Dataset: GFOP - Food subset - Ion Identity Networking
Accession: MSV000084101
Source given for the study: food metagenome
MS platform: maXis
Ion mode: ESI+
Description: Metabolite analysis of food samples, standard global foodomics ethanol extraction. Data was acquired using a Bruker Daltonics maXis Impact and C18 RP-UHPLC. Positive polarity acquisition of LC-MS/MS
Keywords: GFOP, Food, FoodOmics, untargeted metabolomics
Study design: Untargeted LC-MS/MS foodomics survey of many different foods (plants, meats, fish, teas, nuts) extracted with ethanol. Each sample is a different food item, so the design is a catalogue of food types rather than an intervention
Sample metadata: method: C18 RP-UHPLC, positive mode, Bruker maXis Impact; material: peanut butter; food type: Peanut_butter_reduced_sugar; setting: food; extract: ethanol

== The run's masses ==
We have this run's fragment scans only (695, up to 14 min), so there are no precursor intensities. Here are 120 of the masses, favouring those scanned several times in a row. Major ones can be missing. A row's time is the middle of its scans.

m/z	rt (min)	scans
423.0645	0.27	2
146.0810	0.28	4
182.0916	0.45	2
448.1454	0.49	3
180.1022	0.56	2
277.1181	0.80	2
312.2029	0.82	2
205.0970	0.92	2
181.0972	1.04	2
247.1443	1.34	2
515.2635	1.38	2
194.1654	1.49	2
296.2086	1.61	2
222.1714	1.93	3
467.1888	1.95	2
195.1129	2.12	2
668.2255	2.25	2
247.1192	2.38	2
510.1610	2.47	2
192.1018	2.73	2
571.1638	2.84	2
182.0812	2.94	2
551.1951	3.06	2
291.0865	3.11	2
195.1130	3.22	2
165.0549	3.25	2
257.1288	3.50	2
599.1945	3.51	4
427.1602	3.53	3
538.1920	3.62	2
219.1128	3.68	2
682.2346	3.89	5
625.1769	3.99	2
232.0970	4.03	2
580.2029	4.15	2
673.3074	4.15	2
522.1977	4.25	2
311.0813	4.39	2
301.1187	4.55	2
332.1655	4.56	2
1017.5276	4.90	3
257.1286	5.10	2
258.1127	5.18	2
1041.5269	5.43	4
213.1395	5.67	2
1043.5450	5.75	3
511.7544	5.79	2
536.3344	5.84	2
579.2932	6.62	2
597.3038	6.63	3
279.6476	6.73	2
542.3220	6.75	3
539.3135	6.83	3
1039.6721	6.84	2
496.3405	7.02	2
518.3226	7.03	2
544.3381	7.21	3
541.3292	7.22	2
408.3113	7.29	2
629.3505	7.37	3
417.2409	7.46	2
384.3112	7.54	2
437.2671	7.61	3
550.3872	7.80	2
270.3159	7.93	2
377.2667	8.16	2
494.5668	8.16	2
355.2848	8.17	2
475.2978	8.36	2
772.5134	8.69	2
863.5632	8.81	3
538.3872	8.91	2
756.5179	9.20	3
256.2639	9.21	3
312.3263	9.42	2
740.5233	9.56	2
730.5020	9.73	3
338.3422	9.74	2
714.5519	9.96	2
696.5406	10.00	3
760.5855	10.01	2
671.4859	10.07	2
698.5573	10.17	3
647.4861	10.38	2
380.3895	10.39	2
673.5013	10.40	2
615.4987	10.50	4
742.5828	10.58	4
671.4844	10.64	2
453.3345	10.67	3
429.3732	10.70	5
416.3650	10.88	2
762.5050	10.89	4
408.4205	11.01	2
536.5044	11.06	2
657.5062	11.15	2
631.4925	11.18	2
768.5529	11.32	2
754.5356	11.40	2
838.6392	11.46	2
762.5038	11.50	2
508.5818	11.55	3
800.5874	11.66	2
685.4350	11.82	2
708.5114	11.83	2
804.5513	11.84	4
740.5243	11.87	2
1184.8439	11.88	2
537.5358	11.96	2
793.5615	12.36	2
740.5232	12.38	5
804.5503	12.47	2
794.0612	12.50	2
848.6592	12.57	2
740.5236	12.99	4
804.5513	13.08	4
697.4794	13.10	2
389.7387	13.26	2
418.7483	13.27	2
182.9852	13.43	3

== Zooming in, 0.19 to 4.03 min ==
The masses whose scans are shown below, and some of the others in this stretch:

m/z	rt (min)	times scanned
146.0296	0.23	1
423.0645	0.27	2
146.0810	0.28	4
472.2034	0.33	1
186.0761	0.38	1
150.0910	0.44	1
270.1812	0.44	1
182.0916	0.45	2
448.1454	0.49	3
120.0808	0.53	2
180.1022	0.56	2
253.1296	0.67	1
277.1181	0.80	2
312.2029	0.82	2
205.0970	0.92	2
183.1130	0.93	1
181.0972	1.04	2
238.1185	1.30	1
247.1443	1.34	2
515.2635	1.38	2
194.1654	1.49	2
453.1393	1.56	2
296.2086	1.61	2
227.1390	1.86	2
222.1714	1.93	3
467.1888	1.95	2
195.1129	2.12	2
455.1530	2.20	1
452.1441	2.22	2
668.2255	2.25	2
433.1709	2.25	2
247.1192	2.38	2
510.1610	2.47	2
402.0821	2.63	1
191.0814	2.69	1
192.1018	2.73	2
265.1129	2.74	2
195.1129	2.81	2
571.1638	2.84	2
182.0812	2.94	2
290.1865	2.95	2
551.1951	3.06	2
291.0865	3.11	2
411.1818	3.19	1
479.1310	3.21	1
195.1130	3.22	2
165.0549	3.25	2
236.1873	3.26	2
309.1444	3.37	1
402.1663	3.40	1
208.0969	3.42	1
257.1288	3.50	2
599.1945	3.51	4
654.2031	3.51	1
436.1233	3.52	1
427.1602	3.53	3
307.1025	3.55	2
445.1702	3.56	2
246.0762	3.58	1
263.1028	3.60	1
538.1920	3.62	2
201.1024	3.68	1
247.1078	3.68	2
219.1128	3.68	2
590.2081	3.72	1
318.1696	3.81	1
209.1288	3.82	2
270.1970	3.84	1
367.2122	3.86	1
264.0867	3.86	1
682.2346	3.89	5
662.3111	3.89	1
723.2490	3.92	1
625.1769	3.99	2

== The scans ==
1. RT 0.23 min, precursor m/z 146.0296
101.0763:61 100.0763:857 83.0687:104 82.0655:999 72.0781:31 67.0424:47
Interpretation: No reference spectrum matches. Formula: undetermined.

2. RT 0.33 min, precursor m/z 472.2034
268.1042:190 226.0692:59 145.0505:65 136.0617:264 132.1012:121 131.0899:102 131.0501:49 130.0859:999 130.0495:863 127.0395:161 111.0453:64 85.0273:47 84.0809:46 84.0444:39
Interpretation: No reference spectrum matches. Formula: undetermined. By mass alone: 145.0505 C7H5N4+, 136.0617 C5H6N5+, 130.0859 C6H12NO2+, 130.0495 C5H8NO3+, 127.0395 C6H7O3+. Possible markers: 136.0617 (protonated adenine).

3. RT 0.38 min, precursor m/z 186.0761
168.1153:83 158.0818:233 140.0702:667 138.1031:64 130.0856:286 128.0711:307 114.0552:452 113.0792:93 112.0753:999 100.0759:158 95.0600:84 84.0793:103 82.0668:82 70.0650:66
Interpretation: Likely formula C8H11NO4 ([M+H]+, ion C8H12NO4+).
Assigned peaks: m/z 158.0818 C7H12NO3+ (loss of CO); m/z 140.0702 C7H10NO2+ (loss of CH2O2); m/z 130.0856 C6H12NO2+ (loss of C2O2); m/z 128.0711 C6H10NO2+ (loss of C2H2O2); m/z 114.0552 C5H8NO2+ (loss of C3H4O2); m/z 112.0753 C6H10NO+ (loss of C2H2O3); m/z 100.0759 C5H10NO+ (loss of C3H2O3); m/z 70.0650 C4H8N+

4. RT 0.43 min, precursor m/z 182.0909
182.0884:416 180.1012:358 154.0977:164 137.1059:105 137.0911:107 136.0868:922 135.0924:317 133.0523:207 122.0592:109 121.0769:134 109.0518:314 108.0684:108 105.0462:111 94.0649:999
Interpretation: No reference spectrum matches. Formula: undetermined. By mass alone: 136.0868 C7H10N3+, 94.0649 C6H8N+.

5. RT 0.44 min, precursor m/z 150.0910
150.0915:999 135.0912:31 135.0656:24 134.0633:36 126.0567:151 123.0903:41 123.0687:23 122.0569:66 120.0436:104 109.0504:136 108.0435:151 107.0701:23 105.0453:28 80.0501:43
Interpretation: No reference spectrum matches. Formula: undetermined. Mass differences fit C3H6 to 108.0435. By mass alone: 105.0453 C6H5N2+, 80.0501 C5H6N+.

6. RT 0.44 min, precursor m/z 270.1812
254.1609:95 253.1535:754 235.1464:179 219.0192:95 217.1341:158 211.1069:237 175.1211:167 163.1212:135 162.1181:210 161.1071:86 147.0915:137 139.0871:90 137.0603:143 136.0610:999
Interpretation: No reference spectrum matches. Formula: undetermined. Mass differences fit NH3 to 253.1535, C3H9N to 211.1069. By mass alone: 139.0871 C7H11N2O+, 137.0603 C8H9O2+.

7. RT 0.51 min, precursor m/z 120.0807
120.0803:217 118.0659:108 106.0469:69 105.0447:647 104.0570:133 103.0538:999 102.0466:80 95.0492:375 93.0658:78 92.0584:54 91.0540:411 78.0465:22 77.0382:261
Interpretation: The ion is C8H10N+.
Assigned peaks: m/z 120.0803 C8H10N+ (precursor); m/z 103.0538 C8H7+ (loss of NH3); m/z 91.0540 C7H7+ (loss of CH3N); m/z 77.0382 C6H5+ (loss of C2H5N)

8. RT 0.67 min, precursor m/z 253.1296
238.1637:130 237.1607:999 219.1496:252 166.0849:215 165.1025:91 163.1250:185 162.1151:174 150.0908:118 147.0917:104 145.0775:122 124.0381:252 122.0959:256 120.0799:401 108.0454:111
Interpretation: The ion is C11H17N4O3+. A better scan would help confirm this.

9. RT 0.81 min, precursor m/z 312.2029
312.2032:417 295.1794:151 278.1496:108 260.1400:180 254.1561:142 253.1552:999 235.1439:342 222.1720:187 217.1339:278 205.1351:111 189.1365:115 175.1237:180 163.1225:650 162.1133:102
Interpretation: Ion formula probably C14H26N5O3+.
Assigned peaks: m/z 312.2032 C14H26N5O3+ (precursor); m/z 253.1552 C13H21N2O3+ (loss of CH5N3); m/z 235.1439 C13H19N2O2+ (loss of CH7N3O); m/z 222.1720 C11H20N5+ (loss of C3H6O3); m/z 217.1339 C13H17N2O+; m/z 175.1237 C11H15N2+; m/z 163.1225 C10H15N2+; m/z 162.1133 C7H16NO3+

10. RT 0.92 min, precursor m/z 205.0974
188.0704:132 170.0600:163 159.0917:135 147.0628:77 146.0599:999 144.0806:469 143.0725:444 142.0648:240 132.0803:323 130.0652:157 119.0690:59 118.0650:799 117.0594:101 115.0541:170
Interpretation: Neutral formula C11H12N2O2 ([M+H]+); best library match Tryptophan, SMILES NC(Cc1c[nH]c2ccccc12)C(=O)O. Compound class: Organoheterocyclic compounds > Indoles and derivatives.
Assigned peaks: m/z 188.0704 C11H10NO2+ (loss of NH3); m/z 170.0600 C11H8NO+ (loss of H2O + NH3); m/z 159.0917 C10H11N2+ tryptophan immonium; m/z 146.0599 C9H8NO+ (loss of C2H5NO); m/z 144.0806 C10H10N+ (loss of CH3NO2); m/z 143.0725 C10H9N+•; m/z 142.0648 C10H8N+ (loss of CH5NO2); m/z 132.0803 C9H10N+ from *Cc1c[nH]c2ccccc12; m/z 130.0652 C9H8N+ indolylmethyl (quinolinium); m/z 118.0650 C8H8N+ from *c1c[nH]c2ccccc12; m/z 115.0541 C9H7+ (loss of C2H6N2O2)

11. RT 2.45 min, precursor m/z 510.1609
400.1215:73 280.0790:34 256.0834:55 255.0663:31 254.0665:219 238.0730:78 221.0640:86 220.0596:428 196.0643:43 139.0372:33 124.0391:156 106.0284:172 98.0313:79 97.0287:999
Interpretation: Likely formula C23H27NO12 ([M+H]+, ion C23H28NO12+). Class: Organooxygen compounds.
Possible structures for C23H27NO12 [M+H]+ (probability): O=C(OCC1(O)COC(OC2C(Oc3ccc(O)cc3)OC(CO)C(O)C2O)C1O)c1cccnc1 (in silico), p=0.22; none of these, p=0.78
Assigned peaks: m/z 254.0665 C11H12NO6+; m/z 220.0596 C11H10NO4+; m/z 124.0391 C6H6NO2+; m/z 106.0284 C6H4NO+; m/z 97.0287 C5H5O2+

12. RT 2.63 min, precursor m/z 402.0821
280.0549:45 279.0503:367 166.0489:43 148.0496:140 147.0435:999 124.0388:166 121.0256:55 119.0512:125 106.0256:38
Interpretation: Likely formula C19H15NO9 ([M+H]+, ion C19H16NO9+). Class: Carboxylic acids and derivatives.
Possible structures for C19H15NO9 [M+H]+ (probability): O=C(C=Cc1ccc(O)cc1)OC(C(=O)O)C(OC(=O)c1cccnc1)C(=O)O (in silico), p=0.21; none of these, p=0.79
Assigned peaks: m/z 279.0503 C13H11O7+; m/z 166.0489 C8H8NO3+; m/z 147.0435 C9H7O2+; m/z 124.0388 C6H6NO2+

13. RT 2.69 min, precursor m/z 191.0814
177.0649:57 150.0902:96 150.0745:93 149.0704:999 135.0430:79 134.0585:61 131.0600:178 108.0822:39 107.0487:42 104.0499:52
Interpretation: The ion is C10H11N2O2+.
Assigned peaks: m/z 177.0649 C9H9N2O2+ (loss of CH2); m/z 149.0704 C8H9N2O+ (loss of C2H2O); m/z 135.0430 C8H7O2+ (loss of C2H4N2); m/z 131.0600 C8H7N2+ (loss of C2H4O2); m/z 107.0487 C7H7O+ (loss of C3H4N2O); m/z 104.0499 C7H6N+ (loss of C3H5NO2)

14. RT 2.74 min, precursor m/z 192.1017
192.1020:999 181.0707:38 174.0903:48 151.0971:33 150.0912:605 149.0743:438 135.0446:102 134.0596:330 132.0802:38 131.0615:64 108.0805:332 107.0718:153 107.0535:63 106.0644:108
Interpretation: The ion is C11H14NO2+.
Assigned peaks: m/z 192.1020 C11H14NO2+ (precursor); m/z 174.0903 C11H12NO+ (loss of H2O); m/z 150.0912 C9H12NO+ (loss of C2H2O); m/z 135.0446 C8H7O2+ (loss of C3H7N); m/z 134.0596 C8H8NO+ (loss of C3H6O); m/z 132.0802 C9H10N+ (loss of C2H4O2); m/z 108.0805 C7H10N+ (loss of C4H4O2); m/z 106.0644 C7H8N+ (loss of C4H6O2)

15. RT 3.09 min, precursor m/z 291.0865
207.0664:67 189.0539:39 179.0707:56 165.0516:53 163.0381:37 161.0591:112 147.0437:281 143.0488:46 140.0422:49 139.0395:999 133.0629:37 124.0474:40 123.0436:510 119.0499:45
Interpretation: epicatechin, C15H14O6, [M+H]+, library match (level 2). SMILES Oc1cc(O)c2c(c1)OC(c1ccc(O)c(O)c1)C(O)C2 Ambiguous: 3`,4,4`,5,7-Pentahydroxyflavan (Oc1cc(O)c2c(c1)OC(c1ccc(O)c(O)c1)CC2O) fits too.
Assigned peaks: m/z 189.0539 C11H9O3+; m/z 179.0707 C10H11O3+; m/z 163.0381 C9H7O3+; m/z 161.0591 C10H9O2+; m/z 147.0437 C9H7O2+; m/z 143.0488 C10H7O+; m/z 139.0395 C7H7O3+; m/z 123.0436 C7H7O2+; m/z 119.0499 C8H7O+

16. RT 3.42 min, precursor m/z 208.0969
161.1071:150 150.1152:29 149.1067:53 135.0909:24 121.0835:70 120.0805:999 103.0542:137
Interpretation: Ion formula probably C11H14NO3+. This spectrum alone may not be enough to confirm it.
Assigned peaks: m/z 120.0805 C8H10N+ (loss of C3H4O3); m/z 103.0542 C8H7+

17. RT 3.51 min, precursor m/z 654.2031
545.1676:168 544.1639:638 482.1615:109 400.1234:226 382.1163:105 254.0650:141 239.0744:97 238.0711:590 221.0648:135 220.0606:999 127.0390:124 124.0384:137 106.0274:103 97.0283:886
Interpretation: Ion formula probably C29H36NO16+.
Assigned peaks: m/z 544.1639 C23H30NO14+; m/z 482.1615 C19H30O14+•; m/z 400.1234 C17H22NO10+; m/z 254.0650 C11H12NO6+; m/z 238.0711 C11H12NO5+; m/z 220.0606 C11H10NO4+; m/z 127.0390 C6H7O3+; m/z 124.0384 C6H6NO2+; m/z 97.0283 C5H5O2+

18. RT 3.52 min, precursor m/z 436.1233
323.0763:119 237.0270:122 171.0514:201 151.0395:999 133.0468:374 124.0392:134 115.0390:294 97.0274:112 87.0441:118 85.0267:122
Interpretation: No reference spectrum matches. Formula: undetermined. By mass alone: 124.0392 C6H6NO2+, 115.0390 C5H7O3+, 87.0441 C4H7O2+.

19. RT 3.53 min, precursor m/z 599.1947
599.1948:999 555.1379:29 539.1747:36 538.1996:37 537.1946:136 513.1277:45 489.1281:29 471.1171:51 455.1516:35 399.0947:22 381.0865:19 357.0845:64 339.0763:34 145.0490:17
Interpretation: Likely formula C25H36O15 ([M+Na]+, ion C25H36NaO15+).
Possible structures for C25H36O15 [M+Na]+ (probability): CC(O)(CC(=O)O)CC(=O)OCC1OC(OCCc2ccc(O)cc2)C(OC2OCC(O)(CO)C2O)C(O)C1O, p=0.21; none of these, p=0.79
Assigned peaks: m/z 599.1948 C25H36NaO15+ (precursor); m/z 537.1946 C24H34NaO12+ (loss of CH2O3); m/z 455.1516 C19H28NaO11+; m/z 381.0865 C10H21O15+; m/z 339.0763 C8H19O14+; m/z 145.0490 C6H9O4+

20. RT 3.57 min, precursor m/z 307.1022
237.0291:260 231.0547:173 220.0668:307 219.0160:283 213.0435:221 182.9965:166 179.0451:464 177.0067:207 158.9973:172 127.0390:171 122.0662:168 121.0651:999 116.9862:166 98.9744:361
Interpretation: The ion is C12H19O9+. A better scan would help confirm this. Much of the strong signal is not assigned to this ion.

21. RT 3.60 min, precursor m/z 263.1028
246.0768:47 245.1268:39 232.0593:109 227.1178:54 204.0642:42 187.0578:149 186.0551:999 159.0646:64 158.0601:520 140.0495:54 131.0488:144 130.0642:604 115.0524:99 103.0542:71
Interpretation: Ion formula probably C13H15N2O4+.
Assigned peaks: m/z 246.0768 C13H12NO4+ (loss of NH3); m/z 232.0593 C12H10NO4+ (loss of CH5N); m/z 186.0551 C11H8NO2+ (loss of C2H7NO2); m/z 158.0601 C10H8NO+; m/z 140.0495 C10H6N+; m/z 131.0488 C9H7O+; m/z 130.0642 C9H8N+; m/z 103.0542 C8H7+

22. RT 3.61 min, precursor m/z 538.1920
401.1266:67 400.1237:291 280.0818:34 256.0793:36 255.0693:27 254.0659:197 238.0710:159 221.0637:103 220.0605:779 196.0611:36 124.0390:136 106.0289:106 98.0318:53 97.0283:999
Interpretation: Tentatively O=C(OCC1(O)COC(OC2C(Oc3ccc(CCO)cc3)OC(CO)C(O)C2O)C1O)c1cccnc1 or a related isomer (C25H31NO12, [M+H]+). Class: Organooxygen compounds.
Assigned peaks: m/z 400.1237 C17H22NO10+; m/z 254.0659 C11H12NO6+; m/z 238.0710 C11H12NO5+; m/z 220.0605 C11H10NO4+; m/z 124.0390 C6H6NO2+; m/z 106.0289 C6H4NO+; m/z 97.0283 C5H5O2+

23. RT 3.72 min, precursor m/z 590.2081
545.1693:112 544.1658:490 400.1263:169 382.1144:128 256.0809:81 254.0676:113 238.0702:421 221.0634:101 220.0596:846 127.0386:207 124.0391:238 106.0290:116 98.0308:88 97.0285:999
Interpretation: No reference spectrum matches. Candidate ion formulas, none certain: C26H40NO10S2+, score 0.18. Mass differences fit C2H6O to 544.1658. By mass alone: 127.0386 C6H7O3+, 124.0391 C6H6NO2+, 97.0285 C5H5O2+.

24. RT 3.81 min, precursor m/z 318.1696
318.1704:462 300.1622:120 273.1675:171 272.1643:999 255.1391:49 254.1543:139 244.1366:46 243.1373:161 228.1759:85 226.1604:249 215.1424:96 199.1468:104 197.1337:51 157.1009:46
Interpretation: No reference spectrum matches. Candidate ion formulas, none certain: C18H24NO4+, score 0.91. Top candidate: [M+H]+ of C18H23NO4. Assuming C18H24NO4+: fragments: 272.1643 C17H22NO2+, 254.1543 C17H20NO+, 243.1373 C16H19O2+, 215.1424 C15H19O+, 157.1009 C12H13+. Mass differences fit CH2O2 to 272.1643, C2H5NO2 to 243.1373.

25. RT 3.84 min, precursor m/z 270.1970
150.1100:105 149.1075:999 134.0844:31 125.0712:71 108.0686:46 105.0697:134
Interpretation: The ion is C17H24N3+.
Assigned peaks: m/z 149.1075 C9H13N2+; m/z 105.0697 C8H9+

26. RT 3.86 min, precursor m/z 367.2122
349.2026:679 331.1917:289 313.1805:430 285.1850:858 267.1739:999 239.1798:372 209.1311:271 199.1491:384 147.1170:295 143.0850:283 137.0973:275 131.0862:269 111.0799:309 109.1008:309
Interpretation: Likely formula C20H30O6 ([M+H]+, ion C20H31O6+).
Assigned peaks: m/z 313.1805 C20H25O3+ (loss of 3 H2O); m/z 285.1850 C19H25O2+; m/z 267.1739 C19H23O+; m/z 239.1798 C18H23+; m/z 147.1170 C11H15+; m/z 143.0850 C11H11+; m/z 131.0862 C10H11+; m/z 111.0799 C7H11O+; m/z 109.1008 C8H13+

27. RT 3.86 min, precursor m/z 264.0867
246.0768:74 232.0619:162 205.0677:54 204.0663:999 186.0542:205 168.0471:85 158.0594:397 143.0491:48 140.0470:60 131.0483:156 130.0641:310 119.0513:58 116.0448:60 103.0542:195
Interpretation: Likely formula C13H13NO5 ([M+H]+, ion C13H14NO5+).
Assigned peaks: m/z 246.0768 C13H12NO4+ (loss of H2O); m/z 204.0663 C11H10NO3+ (loss of C2H4O2); m/z 186.0542 C11H8NO2+ (loss of C2H6O3); m/z 158.0594 C10H8NO+; m/z 143.0491 C10H7O+; m/z 131.0483 C9H7O+; m/z 130.0641 C9H8N+; m/z 103.0542 C8H7+

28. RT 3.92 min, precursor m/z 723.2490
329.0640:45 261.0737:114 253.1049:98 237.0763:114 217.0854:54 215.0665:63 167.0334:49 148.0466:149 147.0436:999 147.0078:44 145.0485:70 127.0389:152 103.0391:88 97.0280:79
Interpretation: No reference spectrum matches. Formula: undetermined. By mass alone: 127.0389 C6H7O3+, 103.0391 C4H7O3+.

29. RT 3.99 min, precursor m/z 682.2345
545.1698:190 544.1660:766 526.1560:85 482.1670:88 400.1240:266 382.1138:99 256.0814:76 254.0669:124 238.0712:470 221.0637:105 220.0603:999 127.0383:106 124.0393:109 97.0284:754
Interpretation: Likely formula C31H39NO16 ([M+H]+, ion C31H40NO16+).
Assigned peaks: m/z 544.1660 C23H30NO14+; m/z 526.1560 C23H28NO13+; m/z 482.1670 C22H28NO11+; m/z 400.1240 C17H22NO10+; m/z 382.1138 C17H20NO9+; m/z 256.0814 C11H14NO6+; m/z 238.0712 C11H12NO5+; m/z 220.0603 C11H10NO4+; m/z 127.0383 C6H7O3+; m/z 124.0393 C6H6NO2+; m/z 97.0284 C5H5O2+

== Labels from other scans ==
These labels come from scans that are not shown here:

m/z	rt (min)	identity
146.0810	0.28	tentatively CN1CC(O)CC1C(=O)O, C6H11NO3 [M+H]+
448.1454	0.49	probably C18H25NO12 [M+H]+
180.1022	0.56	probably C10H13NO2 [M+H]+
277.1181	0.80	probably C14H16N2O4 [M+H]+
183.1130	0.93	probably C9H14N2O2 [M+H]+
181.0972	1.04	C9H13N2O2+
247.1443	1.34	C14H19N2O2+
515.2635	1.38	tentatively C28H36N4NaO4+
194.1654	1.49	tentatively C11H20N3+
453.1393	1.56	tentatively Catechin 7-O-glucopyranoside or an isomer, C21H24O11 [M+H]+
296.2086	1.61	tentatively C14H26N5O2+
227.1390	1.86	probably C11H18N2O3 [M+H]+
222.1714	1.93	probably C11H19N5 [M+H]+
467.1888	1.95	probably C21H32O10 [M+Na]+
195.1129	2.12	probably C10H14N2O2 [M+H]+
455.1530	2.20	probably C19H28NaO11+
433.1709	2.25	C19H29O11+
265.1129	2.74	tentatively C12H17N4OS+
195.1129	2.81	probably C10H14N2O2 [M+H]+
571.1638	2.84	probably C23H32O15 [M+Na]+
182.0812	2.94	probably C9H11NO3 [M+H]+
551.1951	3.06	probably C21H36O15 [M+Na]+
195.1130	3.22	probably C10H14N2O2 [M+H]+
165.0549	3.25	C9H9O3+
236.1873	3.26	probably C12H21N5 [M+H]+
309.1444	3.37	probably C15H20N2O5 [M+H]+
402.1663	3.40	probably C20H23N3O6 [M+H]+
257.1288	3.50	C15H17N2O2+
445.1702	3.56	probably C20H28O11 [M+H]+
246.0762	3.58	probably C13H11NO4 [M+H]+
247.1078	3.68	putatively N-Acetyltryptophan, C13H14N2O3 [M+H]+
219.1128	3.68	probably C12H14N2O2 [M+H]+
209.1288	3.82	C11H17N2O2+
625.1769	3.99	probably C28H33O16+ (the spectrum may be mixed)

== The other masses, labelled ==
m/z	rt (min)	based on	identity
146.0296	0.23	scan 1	not assigned
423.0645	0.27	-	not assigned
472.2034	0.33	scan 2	not assigned
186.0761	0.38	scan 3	probably C8H11NO4 [M+H]+
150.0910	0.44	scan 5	not assigned
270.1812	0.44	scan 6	not assigned
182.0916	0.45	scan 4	not assigned
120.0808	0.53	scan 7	C8H10N+
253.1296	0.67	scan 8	probably C11H17N4O3+
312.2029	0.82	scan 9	tentatively C14H26N5O3+
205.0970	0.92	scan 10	putatively Tryptophan, C11H12N2O2 [M+H]+
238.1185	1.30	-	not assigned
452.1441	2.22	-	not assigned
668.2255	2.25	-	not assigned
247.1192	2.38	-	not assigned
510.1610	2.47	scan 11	probably C23H27NO12 [M+H]+
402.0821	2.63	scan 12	probably C19H15NO9 [M+H]+
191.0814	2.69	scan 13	C10H11N2O2+
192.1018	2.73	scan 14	C11H14NO2+
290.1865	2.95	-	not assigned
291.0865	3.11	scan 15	putatively epicatechin or an isomer, C15H14O6 [M+H]+
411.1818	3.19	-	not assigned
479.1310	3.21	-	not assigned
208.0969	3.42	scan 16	tentatively C11H14NO3+
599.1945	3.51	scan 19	probably C25H36O15 [M+Na]+
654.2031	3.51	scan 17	tentatively C29H36NO16+
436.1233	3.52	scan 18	not assigned
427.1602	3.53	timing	probably [M+H-H2O]+ of the molecule that gives 445.1702 (C20H28O11)
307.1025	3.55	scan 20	probably C12H19O9+ (the spectrum may be mixed)
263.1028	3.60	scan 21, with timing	probably [M+NH4]+ of the molecule that gives 246.0762 (C13H11NO4)
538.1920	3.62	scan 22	tentatively O=C(OCC1(O)COC(OC2C(Oc3ccc(CCO)cc3)OC(CO)C(O)C2O)C1O)c1cccnc1 or an isomer, C25H31NO12 [M+H]+
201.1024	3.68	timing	probably [M+H-H2O]+ of the molecule that gives 219.1128 (C12H14N2O2)
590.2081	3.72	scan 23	not assigned
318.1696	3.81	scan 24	not assigned
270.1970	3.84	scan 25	C17H24N3+
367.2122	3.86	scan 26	probably C20H30O6 [M+H]+
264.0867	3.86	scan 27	probably C13H13NO5 [M+H]+
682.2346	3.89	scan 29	probably C31H39NO16 [M+H]+
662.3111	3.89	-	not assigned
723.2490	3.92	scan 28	not assigned

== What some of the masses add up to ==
- At 3.56 min, 2 masses probably come from one molecule, C20H28O11: 445.1702 [M+H]+ and 427.1602 [M+H-H2O]+.
- At 3.58 min, 2 masses probably come from one molecule, C13H11NO4: 246.0762 [M+H]+ and 263.1028 [M+NH4]+.
- At 3.68 min, 2 masses probably come from one molecule, C12H14N2O2: 219.1128 [M+H]+ and 201.1024 [M+H-H2O]+.